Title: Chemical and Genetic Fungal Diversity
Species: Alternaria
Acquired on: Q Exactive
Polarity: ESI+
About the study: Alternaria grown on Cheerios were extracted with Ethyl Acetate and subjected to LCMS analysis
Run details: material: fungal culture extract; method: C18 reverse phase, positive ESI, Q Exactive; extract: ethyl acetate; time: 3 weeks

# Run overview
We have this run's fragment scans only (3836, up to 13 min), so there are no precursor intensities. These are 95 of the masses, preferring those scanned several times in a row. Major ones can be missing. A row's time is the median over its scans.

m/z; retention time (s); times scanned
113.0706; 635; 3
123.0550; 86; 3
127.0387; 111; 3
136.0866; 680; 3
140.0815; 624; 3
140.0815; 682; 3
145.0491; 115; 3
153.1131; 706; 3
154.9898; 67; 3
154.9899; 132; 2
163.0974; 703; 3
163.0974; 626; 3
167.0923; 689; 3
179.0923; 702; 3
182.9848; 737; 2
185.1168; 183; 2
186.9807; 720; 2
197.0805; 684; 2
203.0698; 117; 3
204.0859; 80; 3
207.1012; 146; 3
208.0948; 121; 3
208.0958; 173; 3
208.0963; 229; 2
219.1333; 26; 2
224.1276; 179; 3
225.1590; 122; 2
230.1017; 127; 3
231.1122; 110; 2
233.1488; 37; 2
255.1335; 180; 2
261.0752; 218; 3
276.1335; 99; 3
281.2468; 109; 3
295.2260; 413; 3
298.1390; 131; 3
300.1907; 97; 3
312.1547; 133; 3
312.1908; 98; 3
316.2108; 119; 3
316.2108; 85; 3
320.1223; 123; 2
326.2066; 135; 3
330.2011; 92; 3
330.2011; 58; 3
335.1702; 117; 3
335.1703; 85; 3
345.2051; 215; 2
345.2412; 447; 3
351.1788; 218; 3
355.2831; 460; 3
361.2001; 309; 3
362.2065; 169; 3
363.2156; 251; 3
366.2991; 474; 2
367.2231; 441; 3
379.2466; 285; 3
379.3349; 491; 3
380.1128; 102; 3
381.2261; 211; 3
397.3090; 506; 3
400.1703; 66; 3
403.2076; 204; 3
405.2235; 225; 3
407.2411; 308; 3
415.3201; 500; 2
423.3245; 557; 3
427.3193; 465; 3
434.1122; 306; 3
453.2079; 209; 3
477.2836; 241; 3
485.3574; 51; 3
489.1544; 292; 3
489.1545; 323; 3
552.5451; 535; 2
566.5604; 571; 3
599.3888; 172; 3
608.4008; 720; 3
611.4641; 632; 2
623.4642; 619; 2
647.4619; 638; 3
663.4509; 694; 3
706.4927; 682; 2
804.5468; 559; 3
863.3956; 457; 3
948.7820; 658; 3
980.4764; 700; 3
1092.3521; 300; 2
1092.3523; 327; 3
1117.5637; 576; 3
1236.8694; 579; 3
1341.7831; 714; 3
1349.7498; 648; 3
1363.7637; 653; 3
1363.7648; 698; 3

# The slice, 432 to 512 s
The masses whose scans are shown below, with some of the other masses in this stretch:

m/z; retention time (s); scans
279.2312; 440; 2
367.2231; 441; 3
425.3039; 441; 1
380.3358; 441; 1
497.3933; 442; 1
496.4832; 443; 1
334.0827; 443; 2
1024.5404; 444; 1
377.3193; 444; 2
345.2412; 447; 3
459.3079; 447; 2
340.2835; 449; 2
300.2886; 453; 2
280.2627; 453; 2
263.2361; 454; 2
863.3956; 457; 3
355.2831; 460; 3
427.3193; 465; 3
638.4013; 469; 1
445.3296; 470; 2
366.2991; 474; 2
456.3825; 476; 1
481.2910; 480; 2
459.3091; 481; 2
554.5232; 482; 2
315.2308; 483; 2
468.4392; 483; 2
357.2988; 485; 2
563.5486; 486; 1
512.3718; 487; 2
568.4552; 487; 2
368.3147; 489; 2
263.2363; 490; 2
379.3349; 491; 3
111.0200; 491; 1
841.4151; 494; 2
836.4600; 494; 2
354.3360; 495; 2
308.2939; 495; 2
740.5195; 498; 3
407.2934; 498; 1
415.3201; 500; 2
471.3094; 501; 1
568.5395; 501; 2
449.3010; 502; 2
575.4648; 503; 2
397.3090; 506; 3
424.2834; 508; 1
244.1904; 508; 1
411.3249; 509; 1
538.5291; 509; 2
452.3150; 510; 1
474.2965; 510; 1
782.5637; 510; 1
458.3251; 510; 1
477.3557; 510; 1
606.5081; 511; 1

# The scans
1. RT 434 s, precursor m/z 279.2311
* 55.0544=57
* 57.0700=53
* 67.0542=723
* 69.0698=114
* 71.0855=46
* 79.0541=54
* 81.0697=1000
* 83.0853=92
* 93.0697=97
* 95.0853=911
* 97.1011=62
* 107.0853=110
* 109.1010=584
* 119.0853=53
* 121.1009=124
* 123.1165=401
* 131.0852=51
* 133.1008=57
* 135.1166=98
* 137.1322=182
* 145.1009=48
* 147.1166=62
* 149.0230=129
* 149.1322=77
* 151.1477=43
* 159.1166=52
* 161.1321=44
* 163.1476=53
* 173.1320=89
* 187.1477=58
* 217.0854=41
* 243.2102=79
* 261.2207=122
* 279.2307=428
The ion is C18H31O2+. Likely class: Fatty Acyls.

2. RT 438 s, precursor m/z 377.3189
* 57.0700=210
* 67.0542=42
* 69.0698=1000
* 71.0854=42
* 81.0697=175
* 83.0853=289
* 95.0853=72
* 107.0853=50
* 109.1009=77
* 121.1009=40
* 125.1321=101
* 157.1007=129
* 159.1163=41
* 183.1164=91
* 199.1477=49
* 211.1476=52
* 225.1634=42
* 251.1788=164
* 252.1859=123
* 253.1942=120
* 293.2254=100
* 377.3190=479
The ion is C28H41+.

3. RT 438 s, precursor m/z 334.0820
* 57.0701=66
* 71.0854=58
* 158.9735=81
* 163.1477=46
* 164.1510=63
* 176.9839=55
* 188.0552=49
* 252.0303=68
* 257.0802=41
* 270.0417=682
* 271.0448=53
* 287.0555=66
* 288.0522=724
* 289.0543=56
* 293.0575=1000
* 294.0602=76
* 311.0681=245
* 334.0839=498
Small ions: 71.0854 C5H11+, 57.0701 C4H9+. Formula: undetermined. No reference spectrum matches.

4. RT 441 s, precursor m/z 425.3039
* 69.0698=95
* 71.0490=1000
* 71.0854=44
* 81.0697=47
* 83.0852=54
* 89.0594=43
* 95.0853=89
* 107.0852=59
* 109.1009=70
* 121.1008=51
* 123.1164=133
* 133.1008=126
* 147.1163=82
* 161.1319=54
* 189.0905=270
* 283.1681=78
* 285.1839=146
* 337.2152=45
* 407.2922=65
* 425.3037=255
The ion is C28H41O3+.

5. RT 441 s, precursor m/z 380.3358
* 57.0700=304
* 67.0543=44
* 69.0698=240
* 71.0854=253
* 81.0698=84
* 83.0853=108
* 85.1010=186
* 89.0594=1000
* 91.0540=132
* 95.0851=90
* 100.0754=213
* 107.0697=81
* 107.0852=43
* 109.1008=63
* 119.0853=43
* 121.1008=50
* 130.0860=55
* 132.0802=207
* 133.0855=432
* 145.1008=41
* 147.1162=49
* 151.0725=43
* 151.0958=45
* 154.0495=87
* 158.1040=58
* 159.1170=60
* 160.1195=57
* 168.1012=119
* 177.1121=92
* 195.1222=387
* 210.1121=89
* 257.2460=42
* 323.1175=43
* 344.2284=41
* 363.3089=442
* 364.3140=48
The ion is C20H46NO5+.

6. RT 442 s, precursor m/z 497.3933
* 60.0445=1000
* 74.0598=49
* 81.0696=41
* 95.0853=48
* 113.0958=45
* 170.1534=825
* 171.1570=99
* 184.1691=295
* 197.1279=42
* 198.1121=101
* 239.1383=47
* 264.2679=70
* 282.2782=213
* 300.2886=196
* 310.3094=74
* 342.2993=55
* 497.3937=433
Level 4: C28H52N2O5 | [M+H]+.

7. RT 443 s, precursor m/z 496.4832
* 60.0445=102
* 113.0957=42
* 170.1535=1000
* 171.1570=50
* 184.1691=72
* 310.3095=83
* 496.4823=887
Likely formula C30H61N3O2 ([M+H]+, ion C30H62N3O2+).
Possible structures for C30H61N3O2 [M+H]+ (probability): 0.11 CCCCCCCCCCCCCCCC(=O)NCCCCNCCCNC(=O)CCCCCC (in silico); 0.89 other

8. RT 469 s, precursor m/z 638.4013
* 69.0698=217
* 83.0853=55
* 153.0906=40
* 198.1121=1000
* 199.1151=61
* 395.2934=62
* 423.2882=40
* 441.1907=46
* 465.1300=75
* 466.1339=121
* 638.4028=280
Small ions: 83.0853 C6H11+, 69.0698 C5H9+. Formula: undetermined. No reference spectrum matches.

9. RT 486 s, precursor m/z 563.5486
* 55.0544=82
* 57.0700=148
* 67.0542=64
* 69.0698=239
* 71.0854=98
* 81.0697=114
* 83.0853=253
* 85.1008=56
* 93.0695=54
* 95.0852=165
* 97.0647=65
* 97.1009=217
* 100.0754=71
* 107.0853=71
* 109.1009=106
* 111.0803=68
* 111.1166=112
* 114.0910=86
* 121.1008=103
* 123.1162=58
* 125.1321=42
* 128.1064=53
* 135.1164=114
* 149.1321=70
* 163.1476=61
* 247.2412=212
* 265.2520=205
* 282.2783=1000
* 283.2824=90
The ion is C36H71N2O2+.

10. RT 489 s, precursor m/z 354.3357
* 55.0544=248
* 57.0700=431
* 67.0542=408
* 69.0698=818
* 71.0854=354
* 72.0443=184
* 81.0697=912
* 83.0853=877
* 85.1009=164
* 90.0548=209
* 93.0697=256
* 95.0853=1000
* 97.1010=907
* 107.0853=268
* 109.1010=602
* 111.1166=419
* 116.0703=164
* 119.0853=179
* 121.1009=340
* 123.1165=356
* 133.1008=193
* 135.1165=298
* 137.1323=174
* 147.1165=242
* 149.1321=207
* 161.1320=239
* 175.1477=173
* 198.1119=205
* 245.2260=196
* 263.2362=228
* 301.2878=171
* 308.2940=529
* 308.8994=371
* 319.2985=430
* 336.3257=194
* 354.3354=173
The ion is C22H44NO2+.

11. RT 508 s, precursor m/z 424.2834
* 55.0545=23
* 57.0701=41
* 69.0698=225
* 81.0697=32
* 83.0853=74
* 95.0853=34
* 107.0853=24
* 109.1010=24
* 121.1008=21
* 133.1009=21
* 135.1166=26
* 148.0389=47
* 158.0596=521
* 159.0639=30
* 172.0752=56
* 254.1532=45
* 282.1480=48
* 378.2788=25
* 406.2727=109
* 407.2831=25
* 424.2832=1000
The ion is C27H38NO3+.

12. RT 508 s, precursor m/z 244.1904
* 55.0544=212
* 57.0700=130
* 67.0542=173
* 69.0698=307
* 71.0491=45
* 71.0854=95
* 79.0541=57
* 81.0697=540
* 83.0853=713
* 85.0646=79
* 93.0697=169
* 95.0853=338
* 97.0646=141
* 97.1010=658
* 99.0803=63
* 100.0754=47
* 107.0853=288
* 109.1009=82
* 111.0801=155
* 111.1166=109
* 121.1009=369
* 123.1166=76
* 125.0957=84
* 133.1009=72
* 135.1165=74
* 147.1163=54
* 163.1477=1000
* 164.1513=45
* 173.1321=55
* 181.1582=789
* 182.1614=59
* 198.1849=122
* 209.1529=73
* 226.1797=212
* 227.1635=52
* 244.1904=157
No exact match. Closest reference: Brassylic acid, O=C(O)CCCCCCCCCCCC(=O)O ([M+H]+ 245.1747), shifted by -0.9840 (+HN -O). Ion C13H26NO3+, neutral C13H25NO3. Most simply O replaced by NH (such as acid to amide), position undetermined. The link is tentative.

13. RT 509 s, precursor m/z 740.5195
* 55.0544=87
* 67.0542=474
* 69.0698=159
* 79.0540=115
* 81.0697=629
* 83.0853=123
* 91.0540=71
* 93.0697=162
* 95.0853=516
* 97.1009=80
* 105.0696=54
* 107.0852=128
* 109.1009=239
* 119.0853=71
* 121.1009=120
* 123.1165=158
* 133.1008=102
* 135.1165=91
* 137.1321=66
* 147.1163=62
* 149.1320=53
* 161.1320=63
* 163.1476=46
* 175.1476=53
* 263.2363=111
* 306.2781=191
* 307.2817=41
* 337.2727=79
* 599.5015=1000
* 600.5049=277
[M+H]+ of PE 36:4, C41H74NO8P (rule-based lipid annotation).

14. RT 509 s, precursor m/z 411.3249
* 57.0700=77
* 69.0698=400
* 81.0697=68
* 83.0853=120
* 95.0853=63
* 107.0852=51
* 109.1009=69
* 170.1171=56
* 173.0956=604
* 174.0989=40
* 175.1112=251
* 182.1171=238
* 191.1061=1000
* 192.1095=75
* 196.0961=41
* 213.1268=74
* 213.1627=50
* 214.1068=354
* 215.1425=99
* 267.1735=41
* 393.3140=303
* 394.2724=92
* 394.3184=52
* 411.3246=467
The ion is C28H43O2+.

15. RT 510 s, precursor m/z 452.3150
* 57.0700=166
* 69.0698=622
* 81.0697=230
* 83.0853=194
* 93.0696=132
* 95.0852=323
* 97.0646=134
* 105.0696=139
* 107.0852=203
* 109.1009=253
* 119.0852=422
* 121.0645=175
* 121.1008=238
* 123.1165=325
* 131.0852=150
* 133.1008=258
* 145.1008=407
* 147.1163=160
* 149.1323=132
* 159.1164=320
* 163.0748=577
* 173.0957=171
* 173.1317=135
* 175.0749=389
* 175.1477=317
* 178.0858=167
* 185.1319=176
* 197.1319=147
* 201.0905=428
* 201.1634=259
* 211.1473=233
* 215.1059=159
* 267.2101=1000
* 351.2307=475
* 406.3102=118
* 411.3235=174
Ion formula probably C29H42NO3+.

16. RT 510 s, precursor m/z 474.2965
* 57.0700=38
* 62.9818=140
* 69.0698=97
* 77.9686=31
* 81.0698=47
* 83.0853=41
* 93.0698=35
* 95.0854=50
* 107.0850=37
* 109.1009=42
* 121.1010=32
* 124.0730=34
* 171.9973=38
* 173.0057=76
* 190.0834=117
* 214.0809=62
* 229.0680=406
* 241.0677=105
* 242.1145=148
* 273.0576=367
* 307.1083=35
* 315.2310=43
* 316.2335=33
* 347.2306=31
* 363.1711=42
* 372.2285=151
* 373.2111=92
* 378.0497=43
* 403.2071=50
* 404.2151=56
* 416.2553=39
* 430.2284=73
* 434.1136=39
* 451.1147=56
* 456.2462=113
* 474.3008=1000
Small ions: 109.1009 C8H13+, 95.0854 C7H11+, 83.0853 C6H11+, 81.0698 C6H9+, 69.0698 C5H9+. Formula: undetermined. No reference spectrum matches.

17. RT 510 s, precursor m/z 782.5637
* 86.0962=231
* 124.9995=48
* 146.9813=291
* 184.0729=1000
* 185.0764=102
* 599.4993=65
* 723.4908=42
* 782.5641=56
The ion is C42H82NNaO8P+.

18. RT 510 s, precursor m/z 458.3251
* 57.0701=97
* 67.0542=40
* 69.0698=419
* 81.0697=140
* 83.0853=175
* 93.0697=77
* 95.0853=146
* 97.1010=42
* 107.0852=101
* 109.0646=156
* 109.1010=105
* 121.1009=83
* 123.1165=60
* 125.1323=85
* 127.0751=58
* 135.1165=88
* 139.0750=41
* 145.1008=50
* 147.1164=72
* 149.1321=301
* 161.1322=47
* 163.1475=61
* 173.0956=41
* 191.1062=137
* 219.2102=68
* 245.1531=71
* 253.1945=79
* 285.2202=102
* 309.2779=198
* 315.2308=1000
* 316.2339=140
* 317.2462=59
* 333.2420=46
The ion is C28H44NO4+.

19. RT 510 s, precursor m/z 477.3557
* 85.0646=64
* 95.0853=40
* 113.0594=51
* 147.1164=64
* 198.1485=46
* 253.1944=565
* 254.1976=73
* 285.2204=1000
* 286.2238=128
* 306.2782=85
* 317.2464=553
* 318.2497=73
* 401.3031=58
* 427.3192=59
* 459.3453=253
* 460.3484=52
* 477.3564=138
The ion is C29H49O5+.

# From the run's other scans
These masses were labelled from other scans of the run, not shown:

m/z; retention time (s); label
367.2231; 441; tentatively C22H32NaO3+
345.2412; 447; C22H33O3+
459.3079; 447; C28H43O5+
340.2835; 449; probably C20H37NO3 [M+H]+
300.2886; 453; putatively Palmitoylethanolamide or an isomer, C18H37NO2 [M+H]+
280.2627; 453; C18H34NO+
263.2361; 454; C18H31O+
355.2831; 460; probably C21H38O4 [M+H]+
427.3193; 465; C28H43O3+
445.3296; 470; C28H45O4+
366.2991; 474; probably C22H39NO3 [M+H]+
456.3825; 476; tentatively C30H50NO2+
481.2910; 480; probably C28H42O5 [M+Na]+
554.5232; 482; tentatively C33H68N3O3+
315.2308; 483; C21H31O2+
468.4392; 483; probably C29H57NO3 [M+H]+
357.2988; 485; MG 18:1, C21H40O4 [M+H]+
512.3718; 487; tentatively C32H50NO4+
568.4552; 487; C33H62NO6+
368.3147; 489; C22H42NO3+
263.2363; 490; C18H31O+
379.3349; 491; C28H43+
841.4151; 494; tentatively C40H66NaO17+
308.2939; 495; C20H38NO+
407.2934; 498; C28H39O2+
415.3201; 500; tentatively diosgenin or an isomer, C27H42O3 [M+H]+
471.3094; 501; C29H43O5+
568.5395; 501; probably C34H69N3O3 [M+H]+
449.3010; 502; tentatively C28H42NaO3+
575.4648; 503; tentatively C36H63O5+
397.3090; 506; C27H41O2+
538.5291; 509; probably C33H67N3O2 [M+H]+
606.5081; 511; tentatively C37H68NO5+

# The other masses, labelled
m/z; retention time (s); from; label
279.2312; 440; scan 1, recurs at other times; C18H31O2+ (perhaps background, or a peak's tail)
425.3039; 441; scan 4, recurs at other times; C28H41O3+ (perhaps background, or a peak's tail)
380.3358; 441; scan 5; C20H46NO5+
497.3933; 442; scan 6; probably C28H52N2O5 [M+H]+
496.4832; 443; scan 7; probably C30H61N3O2 [M+H]+
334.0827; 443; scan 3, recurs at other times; unknown (perhaps background, or a peak's tail)
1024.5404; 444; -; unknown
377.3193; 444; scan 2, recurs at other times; C28H41+ (perhaps background, or a peak's tail)
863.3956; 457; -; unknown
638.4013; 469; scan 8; unknown
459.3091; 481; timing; probably [M+H]+ of the molecule that gives 481.2910 (C28H42O5)
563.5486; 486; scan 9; C36H71N2O2+
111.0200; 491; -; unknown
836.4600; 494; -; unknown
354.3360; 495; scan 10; C22H44NO2+
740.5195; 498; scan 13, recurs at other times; PE 36:4, C41H74NO8P [M+H]+ (perhaps background, or a peak's tail)
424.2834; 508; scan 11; C27H38NO3+
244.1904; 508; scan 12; probably C13H25NO3 [M+H]+
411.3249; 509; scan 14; C28H43O2+
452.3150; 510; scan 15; tentatively C29H42NO3+
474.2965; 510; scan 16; unknown
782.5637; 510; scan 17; C42H82NNaO8P+
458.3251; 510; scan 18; C28H44NO4+
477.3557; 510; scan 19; C29H49O5+

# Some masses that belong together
- At 480 s, 2 masses probably come from one molecule, C28H42O5: 481.2910 [M+Na]+ and 459.3091 [M+H]+.